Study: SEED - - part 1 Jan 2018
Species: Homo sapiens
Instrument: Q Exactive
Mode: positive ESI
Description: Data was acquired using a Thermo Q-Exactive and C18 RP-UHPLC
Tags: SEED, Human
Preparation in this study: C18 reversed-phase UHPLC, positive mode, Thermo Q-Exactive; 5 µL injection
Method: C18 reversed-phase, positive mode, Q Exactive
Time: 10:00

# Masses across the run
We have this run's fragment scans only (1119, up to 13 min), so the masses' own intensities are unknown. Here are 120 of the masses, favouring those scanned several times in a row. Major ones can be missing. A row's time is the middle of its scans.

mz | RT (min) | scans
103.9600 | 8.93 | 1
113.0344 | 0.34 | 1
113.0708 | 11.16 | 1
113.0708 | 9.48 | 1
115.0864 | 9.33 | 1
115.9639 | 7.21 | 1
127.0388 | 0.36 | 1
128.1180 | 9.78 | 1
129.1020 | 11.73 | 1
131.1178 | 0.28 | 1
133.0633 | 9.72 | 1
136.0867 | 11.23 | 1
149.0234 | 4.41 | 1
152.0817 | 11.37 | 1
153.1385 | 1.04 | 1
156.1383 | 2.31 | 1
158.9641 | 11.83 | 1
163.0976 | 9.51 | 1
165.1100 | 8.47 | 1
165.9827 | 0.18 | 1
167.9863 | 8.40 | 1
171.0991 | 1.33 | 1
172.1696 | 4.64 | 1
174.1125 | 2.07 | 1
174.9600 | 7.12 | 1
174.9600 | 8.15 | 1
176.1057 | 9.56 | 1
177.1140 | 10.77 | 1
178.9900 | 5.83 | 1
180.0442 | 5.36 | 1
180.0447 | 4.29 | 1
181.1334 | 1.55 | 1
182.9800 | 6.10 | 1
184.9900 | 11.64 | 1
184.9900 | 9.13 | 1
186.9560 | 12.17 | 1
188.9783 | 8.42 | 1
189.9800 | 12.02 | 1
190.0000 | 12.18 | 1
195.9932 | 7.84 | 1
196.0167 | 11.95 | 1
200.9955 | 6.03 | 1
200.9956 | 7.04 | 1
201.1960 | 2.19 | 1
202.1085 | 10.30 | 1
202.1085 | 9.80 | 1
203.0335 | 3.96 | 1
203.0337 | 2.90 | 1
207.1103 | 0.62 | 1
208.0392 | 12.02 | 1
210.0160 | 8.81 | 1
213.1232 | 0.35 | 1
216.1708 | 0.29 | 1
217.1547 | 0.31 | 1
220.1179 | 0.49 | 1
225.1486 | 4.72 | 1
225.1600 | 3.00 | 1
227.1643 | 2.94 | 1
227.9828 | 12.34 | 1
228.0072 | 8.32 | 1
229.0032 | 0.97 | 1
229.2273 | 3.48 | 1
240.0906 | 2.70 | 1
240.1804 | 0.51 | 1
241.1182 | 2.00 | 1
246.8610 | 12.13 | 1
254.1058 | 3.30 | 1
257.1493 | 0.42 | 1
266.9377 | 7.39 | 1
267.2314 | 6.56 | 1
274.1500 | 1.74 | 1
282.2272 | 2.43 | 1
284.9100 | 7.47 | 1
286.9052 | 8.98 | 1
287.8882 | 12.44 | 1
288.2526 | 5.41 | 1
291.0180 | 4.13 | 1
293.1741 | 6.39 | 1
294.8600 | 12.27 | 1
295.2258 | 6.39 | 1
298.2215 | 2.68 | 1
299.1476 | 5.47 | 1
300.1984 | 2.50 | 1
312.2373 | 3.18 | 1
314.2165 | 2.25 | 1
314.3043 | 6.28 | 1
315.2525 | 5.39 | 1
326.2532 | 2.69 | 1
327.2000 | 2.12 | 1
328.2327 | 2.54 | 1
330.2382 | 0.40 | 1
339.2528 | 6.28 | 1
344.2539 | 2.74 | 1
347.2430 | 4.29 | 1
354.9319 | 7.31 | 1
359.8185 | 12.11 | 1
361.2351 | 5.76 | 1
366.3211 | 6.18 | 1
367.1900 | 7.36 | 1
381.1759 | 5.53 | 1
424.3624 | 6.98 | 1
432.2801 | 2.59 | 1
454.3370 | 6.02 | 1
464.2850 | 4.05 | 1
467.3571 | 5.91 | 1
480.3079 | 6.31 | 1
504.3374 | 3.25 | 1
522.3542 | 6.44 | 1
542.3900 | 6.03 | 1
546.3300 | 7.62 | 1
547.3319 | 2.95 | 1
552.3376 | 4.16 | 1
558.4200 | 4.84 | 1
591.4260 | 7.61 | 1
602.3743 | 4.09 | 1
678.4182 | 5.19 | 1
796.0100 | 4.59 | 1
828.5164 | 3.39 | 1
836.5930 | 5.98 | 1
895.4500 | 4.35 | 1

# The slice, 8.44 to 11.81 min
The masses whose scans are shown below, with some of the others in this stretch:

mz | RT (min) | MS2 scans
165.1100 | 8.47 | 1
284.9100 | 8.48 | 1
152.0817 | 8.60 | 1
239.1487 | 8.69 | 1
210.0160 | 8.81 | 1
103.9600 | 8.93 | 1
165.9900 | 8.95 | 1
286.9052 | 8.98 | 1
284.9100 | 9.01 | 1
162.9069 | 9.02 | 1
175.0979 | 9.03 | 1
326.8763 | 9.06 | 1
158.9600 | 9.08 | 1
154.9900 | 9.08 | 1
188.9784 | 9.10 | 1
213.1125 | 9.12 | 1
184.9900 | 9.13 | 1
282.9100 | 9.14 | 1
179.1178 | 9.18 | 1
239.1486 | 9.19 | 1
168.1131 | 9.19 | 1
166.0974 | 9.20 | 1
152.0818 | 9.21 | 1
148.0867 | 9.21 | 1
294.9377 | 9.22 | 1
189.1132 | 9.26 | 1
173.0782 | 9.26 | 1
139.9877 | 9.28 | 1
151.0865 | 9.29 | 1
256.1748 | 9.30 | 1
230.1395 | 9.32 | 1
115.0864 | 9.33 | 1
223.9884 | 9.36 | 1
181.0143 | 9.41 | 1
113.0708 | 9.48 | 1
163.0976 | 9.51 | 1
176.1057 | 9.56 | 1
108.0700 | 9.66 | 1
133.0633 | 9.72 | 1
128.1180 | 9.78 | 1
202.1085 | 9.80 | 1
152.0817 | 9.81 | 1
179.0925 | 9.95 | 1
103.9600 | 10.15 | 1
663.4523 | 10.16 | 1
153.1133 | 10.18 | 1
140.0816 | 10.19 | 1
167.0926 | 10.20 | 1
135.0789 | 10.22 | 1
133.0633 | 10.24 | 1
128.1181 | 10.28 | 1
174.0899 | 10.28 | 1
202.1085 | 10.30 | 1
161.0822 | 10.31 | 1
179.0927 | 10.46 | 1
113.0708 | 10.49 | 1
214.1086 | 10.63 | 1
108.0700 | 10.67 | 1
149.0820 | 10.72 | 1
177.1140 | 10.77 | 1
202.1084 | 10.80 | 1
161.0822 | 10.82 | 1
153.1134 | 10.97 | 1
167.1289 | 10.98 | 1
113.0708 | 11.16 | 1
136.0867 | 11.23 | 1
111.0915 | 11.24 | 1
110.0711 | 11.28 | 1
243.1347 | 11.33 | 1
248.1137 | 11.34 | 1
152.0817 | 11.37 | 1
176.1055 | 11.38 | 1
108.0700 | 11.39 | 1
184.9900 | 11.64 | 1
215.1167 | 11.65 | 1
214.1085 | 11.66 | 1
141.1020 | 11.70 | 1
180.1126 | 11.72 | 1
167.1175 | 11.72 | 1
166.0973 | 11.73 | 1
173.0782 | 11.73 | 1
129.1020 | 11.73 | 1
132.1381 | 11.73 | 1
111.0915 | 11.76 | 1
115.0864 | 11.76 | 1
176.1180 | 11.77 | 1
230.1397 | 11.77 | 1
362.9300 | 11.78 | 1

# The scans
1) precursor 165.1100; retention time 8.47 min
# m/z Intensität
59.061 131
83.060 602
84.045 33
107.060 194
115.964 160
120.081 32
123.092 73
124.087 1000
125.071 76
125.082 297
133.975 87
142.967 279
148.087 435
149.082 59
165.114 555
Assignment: Possibly a dimer of the ion at 83.060. Low-mass fragments fit 83.060 C4H7N2+, 59.061 C2H7N2+.

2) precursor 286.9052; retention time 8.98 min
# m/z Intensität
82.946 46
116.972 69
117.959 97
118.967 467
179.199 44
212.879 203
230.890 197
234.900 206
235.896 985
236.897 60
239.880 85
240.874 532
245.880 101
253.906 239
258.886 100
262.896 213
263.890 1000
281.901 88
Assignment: Likely inorganic or metal-containing ion. Estimated probability 0.80.

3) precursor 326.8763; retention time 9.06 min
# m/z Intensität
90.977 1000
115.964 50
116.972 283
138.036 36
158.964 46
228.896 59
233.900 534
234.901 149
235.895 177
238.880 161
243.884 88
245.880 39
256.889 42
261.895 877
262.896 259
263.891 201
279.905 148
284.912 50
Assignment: Likely inorganic or metal-containing ion. Estimated probability 0.80.

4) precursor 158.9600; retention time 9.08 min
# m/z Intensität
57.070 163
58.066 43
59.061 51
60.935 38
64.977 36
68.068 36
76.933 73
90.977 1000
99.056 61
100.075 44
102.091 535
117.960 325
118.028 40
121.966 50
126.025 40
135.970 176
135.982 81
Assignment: Likely inorganic or metal-containing ion. Estimated probability 0.80.

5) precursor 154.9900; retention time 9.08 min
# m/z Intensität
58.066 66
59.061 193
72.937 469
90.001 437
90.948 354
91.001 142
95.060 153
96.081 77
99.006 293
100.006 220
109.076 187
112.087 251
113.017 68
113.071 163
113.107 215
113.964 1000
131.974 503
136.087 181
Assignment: Likely iron adduct ion: FeC4H7N2O+. Estimated probability 0.93.

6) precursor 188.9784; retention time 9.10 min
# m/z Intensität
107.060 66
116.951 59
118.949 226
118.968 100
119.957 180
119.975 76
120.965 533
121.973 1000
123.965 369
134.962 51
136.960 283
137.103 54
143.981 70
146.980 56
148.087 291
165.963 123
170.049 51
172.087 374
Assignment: Likely inorganic or metal-containing ion. Estimated probability 0.80.

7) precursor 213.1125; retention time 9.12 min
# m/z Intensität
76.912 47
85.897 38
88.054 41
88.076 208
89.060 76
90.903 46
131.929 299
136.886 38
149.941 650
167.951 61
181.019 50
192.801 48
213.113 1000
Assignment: Likely inorganic or metal-containing ion. Estimated probability 0.80.

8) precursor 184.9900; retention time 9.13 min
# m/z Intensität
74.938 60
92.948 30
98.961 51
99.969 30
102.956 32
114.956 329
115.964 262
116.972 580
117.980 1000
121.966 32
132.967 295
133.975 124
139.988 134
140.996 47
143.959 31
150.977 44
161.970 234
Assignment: Likely inorganic or metal-containing ion. Estimated probability 0.80.

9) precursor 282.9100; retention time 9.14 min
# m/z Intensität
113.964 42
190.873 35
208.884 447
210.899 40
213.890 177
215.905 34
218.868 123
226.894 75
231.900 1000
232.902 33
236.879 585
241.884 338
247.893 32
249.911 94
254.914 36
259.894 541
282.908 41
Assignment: Likely inorganic or metal-containing ion. Estimated probability 0.80.

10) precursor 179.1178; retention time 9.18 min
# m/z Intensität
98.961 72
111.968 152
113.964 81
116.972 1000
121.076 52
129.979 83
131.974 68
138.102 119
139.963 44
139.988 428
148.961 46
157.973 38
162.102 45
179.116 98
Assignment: Best ion formula, uncertain: C10H15N2O+. The call may need more than this one scan. Some main peaks are unassigned, so the spectrum may be mixed.

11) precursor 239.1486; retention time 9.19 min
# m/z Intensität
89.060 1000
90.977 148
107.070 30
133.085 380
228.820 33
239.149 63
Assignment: Likely pentaethylene glycol, OCCOCCOCCOCCOCCO (C10H22O6, [M+H]+). Estimated probability 0.88. Likely class: Organooxygen compounds.
Peak assignments: 89.060 C4H9O2+ from *CCOCCO; 133.085 C6H13O3+ from *CCOCCOCCO; 239.149 C10H23O6+ (precursor)
Possible structures for C10H22O6 [M+H]+ (probability): pentaethylene glycol, OCCOCCOCCOCCOCCO (88%); other (12%)

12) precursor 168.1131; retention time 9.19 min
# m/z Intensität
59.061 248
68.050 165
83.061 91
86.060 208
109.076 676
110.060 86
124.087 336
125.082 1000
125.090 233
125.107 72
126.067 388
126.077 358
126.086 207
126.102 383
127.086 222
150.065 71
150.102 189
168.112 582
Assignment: The ion is C8H14N3O+. Estimated probability 0.96.
Peak assignments: 59.061 C2H7N2+ (loss of C6H7NO); 68.050 C4H6N+ (loss of C4H8N2O); 83.061 C4H7N2+ (loss of C4H7NO); 86.060 C4H8NO+ (loss of C4H6N2); 109.076 C6H9N2+ (loss of C2H5NO); 110.060 C6H8NO+ (loss of C2H6N2); 124.087 C6H10N3+ (loss of C2H4O); 125.107 C7H13N2+ (loss of HNCO); 126.067 C5H8N3O+ (loss of C3H6); 126.102 C6H12N3+ (loss of C2H2O); 127.086 C6H11N2O+ (loss of C2H3N); 150.102 C8H12N3+ (loss of H2O); 168.112 C8H14N3O+ (precursor)

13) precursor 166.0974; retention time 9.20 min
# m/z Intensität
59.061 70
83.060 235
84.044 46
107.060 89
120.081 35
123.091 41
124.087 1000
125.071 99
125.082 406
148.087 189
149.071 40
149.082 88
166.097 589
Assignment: Likely formula C8H11N3O ([M+H]+, ion C8H12N3O+). Estimated probability 0.89.
Peak assignments: 59.061 C2H7N2+ (loss of C6H5NO); 83.060 C4H7N2+ (loss of C4H5NO); 84.044 C4H6NO+ (loss of C4H6N2); 107.060 C6H7N2+ (loss of C2H5NO); 123.091 C7H11N2+ (loss of HNCO); 124.087 C6H10N3+ (loss of C2H2O); 125.071 C6H9N2O+ (loss of C2H3N); 148.087 C8H10N3+ (loss of H2O); 149.071 C8H9N2O+ (loss of NH3); 166.097 C8H12N3O+ (precursor)
Possible structures for C8H11N3O [M+H]+ (probability): N-(2,5-dimethylpyrimidin-4-yl)acetamide, CC(=O)Nc1nc(C)ncc1C (in silico) (9%); CC(=O)Nc1cnc(C)nc1C (in silico) (4%); CC(=O)Nc1nc(C)cnc1C (in silico) (4%); other (83%)

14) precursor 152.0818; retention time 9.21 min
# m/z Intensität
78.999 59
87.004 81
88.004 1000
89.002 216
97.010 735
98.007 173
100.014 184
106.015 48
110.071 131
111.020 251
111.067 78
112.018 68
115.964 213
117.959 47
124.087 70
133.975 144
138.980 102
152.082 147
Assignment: Best ion formula, uncertain: C7H10N3O+. A better scan would help confirm this. Some main peaks are unassigned, so the spectrum may be mixed.

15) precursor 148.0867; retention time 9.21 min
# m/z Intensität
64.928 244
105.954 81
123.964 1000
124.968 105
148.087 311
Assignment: The ion is C8H10N3+. Another ion of the same compound would help confirm this. Some main peaks are unassigned, so the spectrum may be mixed.

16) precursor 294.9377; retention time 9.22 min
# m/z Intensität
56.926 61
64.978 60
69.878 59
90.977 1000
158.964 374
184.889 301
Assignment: Likely salt cluster ion. Estimated probability 0.80.

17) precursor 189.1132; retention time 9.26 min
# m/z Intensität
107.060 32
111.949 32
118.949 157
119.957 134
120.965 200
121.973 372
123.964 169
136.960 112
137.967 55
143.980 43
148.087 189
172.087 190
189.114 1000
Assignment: Likely inorganic or metal-containing ion. Estimated probability 0.80.

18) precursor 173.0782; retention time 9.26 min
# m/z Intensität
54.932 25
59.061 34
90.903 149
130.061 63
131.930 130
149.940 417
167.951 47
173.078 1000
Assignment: Likely inorganic or metal-containing ion. Estimated probability 0.80.

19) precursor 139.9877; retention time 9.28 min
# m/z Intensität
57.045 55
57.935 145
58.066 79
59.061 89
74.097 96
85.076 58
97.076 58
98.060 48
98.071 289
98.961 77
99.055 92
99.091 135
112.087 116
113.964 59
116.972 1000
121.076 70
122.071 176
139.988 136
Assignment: Likely nickel adduct ion: NiC4H6N2+. Estimated probability 0.60.

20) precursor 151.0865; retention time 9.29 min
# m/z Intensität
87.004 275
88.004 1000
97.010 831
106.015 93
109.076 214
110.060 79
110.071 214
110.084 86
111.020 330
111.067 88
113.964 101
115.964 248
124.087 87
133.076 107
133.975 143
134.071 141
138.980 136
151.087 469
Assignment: Best ion formula, uncertain: C8H11N2O+.

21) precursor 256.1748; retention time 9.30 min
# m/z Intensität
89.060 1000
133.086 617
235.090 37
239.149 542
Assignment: [M+NH4]+ of C10H22O6; probably pentaethylene glycol, OCCOCCOCCOCCOCCO or a near isomer. Estimated probability 0.74.
Peak assignments: 89.060 C4H9O2+; 133.086 C6H13O3+; 239.149 C10H23O6+ (loss of NH3)
Possible structures for C10H22O6 [M+NH4]+ (probability): pentaethylene glycol, OCCOCCOCCOCCOCCO (45%); other (55%)

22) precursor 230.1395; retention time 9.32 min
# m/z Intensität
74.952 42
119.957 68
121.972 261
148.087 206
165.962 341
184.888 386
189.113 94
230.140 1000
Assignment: Best ion formula, uncertain: C12H16N5+. Another ion of the same compound would help confirm this.

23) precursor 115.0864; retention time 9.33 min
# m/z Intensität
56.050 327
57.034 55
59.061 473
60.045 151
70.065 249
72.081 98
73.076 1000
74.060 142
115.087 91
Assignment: Likely formula C5H10N2O ([M+H]+, ion C5H11N2O+). Estimated probability 0.89.
Peak assignments: 56.050 C3H6N+ (loss of C2H5NO); 57.034 C3H5O+ (loss of C2H6N2); 59.061 C2H7N2+ (loss of C3H4O); 60.045 C2H6NO+ (loss of C3H5N); 70.065 C4H8N+ (loss of CH3NO); 72.081 C4H10N+ (loss of HNCO); 73.076 C3H9N2+ (loss of C2H2O); 74.060 C3H8NO+ (loss of C2H3N); 115.087 C5H11N2O+ (precursor)
Possible structures for C5H10N2O [M+H]+ (probability): N-(1-aminopropylidene)acetamide, CCC(N)=NC(C)=O (8%); N-ethanimidoyl-N-methylacetamide, CC(=N)N(C)C(C)=O (5%); other (87%)

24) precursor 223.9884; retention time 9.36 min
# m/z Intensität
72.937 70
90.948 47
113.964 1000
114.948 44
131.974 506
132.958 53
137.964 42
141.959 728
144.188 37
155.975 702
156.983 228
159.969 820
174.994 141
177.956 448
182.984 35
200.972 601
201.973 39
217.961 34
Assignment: Likely inorganic or metal-containing ion. Estimated probability 0.80.

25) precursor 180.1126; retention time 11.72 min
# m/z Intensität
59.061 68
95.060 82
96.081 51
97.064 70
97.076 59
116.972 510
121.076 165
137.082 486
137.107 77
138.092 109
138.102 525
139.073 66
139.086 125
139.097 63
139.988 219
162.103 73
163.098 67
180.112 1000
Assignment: Best ion formula, uncertain: C9H14N3O+. Estimated probability 0.68.
Peak assignments: 59.061 C2H7N2+ (loss of C7H7NO); 95.060 C5H7N2+ (loss of C4H7NO); 96.081 C6H10N+ (loss of C3H4N2O); 97.076 C5H9N2+ (loss of C4H5NO); 121.076 C7H9N2+ (loss of C2H5NO); 137.107 C8H13N2+ (loss of HNCO); 138.092 C8H12NO+ (loss of CH2N2); 138.102 C7H12N3+ (loss of C2H2O); 139.073 C6H9N3O+•; 139.086 C7H11N2O+ (loss of C2H3N); 162.103 C9H12N3+ (loss of H2O); 180.112 C9H14N3O+ (precursor)

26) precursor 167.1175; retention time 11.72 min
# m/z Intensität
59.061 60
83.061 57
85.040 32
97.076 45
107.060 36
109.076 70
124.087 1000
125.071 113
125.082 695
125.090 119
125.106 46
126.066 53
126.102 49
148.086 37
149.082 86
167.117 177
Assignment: Best ion formula, uncertain: C9H15N2O+. The call may need more than this one scan.

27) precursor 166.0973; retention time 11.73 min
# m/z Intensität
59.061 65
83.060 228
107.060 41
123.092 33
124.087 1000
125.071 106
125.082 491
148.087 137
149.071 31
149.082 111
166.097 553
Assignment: Likely formula C8H11N3O ([M+H]+, ion C8H12N3O+). Estimated probability 0.89.
Peak assignments: 59.061 C2H7N2+ (loss of C6H5NO); 83.060 C4H7N2+ (loss of C4H5NO); 107.060 C6H7N2+ (loss of C2H5NO); 124.087 C6H10N3+ (loss of C2H2O); 125.071 C6H9N2O+ (loss of C2H3N); 148.087 C8H10N3+ (loss of H2O); 166.097 C8H12N3O+ (precursor)
Possible structures for C8H11N3O [M+H]+ (probability): N-(2,5-dimethylpyrimidin-4-yl)acetamide, CC(=O)Nc1nc(C)ncc1C (in silico) (9%); CC(=O)Nc1cnc(C)nc1C (in silico) (4%); CC(=O)Nc1nc(C)cnc1C (in silico) (4%); other (83%)

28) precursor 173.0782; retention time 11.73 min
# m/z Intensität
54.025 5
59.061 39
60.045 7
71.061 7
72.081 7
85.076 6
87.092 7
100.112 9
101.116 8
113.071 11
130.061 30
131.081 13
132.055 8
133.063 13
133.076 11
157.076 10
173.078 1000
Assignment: Low-mass fragments fit 131.081 C5H11N2O2+, 113.071 C5H9N2O+, 71.061 C3H7N2+.

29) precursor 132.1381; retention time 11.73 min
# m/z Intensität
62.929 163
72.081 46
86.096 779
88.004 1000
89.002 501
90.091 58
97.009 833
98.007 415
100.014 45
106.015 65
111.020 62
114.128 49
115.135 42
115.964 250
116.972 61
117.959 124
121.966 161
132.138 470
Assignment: Likely formula C7H17NO ([M+H]+, ion C7H18NO+). Some main peaks are unassigned, so the spectrum may be mixed.

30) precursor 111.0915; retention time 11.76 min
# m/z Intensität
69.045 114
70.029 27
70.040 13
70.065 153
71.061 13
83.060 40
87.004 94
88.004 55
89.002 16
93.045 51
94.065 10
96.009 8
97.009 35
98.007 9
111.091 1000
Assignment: The ion is C6H11N2+. A better scan would help confirm this. Estimated probability 0.97.
Peak assignments: 69.045 C3H5N2+ (loss of C3H6); 70.065 C4H8N+ (loss of C2H3N); 71.061 C3H7N2+ (loss of C3H4); 83.060 C4H7N2+ (loss of C2H4); 94.065 C6H8N+ (loss of NH3); 111.091 C6H11N2+ (precursor)

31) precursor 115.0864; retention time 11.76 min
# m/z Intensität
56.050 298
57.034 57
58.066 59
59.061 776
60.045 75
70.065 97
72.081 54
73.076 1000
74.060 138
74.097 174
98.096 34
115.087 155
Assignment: Likely formula C5H10N2O ([M+H]+, ion C5H11N2O+). Estimated probability 0.89.
Peak assignments: 56.050 C3H6N+ (loss of C2H5NO); 57.034 C3H5O+ (loss of C2H6N2); 58.066 C3H8N+ (loss of C2H3NO); 59.061 C2H7N2+ (loss of C3H4O); 60.045 C2H6NO+ (loss of C3H5N); 70.065 C4H8N+ (loss of CH3NO); 72.081 C4H10N+ (loss of HNCO); 73.076 C3H9N2+ (loss of C2H2O); 74.060 C3H8NO+ (loss of C2H3N); 115.087 C5H11N2O+ (precursor)
Possible structures for C5H10N2O [M+H]+ (probability): N-(1-aminopropylidene)acetamide, CCC(N)=NC(C)=O (6%); N-ethanimidoyl-N-methylacetamide, CC(=N)N(C)C(C)=O (5%); other (89%)

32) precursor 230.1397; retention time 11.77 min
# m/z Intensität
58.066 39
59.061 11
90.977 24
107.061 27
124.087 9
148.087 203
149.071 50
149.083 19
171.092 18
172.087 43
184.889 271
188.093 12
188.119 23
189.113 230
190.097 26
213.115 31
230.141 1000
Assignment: The ion is C12H16N5+. Estimated probability 0.94.
Peak assignments: 58.066 C3H8N+ (loss of C9H8N4); 59.061 C2H7N2+ (loss of C10H9N3); 107.061 C6H7N2+ (loss of C6H9N3); 148.087 C8H10N3+ (loss of C4H6N2); 149.083 C7H9N4+ (loss of C5H7N); 171.092 C11H11N2+ (loss of CH5N3); 172.087 C10H10N3+ (loss of C2H6N2); 188.093 C9H10N5+ (loss of C3H6); 188.119 C11H14N3+ (loss of CH2N2); 189.113 C10H13N4+ (loss of C2H3N); 213.115 C12H13N4+ (loss of NH3); 230.141 C12H16N5+ (precursor)

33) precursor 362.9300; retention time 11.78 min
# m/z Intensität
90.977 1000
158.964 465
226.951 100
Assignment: Likely salt cluster ion. Estimated probability 0.97.

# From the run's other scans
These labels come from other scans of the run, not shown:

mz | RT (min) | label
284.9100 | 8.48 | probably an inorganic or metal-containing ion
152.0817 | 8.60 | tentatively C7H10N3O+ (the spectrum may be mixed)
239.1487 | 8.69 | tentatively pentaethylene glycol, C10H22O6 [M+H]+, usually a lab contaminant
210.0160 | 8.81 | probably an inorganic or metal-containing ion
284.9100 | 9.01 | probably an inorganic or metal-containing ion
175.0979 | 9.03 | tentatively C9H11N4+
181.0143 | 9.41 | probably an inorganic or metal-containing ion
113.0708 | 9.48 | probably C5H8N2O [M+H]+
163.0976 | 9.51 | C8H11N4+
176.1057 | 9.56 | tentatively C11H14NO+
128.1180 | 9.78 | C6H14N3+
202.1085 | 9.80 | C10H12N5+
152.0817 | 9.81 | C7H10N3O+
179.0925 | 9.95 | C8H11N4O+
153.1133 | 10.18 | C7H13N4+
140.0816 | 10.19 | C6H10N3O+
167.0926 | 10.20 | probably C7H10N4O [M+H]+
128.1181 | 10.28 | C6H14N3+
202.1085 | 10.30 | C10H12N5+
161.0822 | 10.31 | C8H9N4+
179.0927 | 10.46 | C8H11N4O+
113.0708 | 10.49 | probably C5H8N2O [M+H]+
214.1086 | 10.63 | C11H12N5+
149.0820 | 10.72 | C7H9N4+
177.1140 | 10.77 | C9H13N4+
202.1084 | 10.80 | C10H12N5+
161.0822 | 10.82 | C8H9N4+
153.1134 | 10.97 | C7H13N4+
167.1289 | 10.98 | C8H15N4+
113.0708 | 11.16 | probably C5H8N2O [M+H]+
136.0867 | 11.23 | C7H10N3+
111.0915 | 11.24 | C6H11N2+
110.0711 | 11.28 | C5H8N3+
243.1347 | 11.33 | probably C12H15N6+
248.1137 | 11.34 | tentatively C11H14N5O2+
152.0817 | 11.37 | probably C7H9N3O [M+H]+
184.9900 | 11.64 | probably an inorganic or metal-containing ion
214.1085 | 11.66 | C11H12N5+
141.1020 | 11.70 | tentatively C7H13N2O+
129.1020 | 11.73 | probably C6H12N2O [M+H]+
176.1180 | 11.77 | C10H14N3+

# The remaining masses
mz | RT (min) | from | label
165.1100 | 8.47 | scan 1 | unknown
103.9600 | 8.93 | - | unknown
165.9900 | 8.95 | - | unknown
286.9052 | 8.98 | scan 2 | probably an inorganic or metal-containing ion
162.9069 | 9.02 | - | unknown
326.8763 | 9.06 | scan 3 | probably an inorganic or metal-containing ion
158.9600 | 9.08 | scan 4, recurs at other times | probably an inorganic or metal-containing ion (perhaps background, or a peak's tail)
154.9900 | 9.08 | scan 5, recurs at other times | probably an iron adduct ion (perhaps background, or a peak's tail)
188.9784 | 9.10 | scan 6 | probably an inorganic or metal-containing ion
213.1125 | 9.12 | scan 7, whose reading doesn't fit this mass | unknown
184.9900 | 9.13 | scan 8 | probably an inorganic or metal-containing ion
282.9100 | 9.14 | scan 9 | probably an inorganic or metal-containing ion
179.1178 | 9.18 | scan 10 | tentatively C10H15N2O+ (the spectrum may be mixed)
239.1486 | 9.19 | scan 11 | likely pentaethylene glycol, C10H22O6 [M+H]+, usually a lab contaminant
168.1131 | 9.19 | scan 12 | C8H14N3O+
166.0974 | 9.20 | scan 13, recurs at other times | probably C8H11N3O [M+H]+ (perhaps background, or a peak's tail)
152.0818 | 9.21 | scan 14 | tentatively C7H10N3O+ (the spectrum may be mixed)
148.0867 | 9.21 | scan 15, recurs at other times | probably C8H10N3+ (the spectrum may be mixed) (perhaps background, or a peak's tail)
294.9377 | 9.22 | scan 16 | probably a salt cluster ion
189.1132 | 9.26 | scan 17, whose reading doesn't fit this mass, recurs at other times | unknown (perhaps background, or a peak's tail)
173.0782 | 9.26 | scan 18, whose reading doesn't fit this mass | unknown
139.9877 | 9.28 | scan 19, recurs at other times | probably a nickel adduct ion (perhaps background, or a peak's tail)
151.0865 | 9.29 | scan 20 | tentatively C8H11N2O+
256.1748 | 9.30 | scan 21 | likely pentaethylene glycol or an isomer, C10H22O6 [M+NH4]+, usually a lab contaminant
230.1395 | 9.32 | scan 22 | tentatively C12H16N5+
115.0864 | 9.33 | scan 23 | probably C5H10N2O [M+H]+
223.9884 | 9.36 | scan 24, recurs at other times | probably an inorganic or metal-containing ion (perhaps background, or a peak's tail)
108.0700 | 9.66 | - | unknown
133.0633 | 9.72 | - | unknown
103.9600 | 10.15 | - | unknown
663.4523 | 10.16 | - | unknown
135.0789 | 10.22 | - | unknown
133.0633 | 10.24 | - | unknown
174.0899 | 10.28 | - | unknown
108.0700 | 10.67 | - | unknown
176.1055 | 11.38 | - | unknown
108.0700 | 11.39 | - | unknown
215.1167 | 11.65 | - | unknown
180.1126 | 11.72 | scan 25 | tentatively C9H14N3O+
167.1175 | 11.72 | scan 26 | tentatively C9H15N2O+
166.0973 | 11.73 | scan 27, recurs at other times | probably C8H11N3O [M+H]+ (perhaps background, or a peak's tail)
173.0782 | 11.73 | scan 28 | unknown
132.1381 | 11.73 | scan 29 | probably C7H17NO [M+H]+ (the spectrum may be mixed)
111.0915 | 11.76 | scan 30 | probably C6H11N2+
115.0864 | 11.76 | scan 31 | probably C5H10N2O [M+H]+
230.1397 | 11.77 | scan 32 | C12H16N5+
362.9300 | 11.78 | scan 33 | probably a salt cluster ion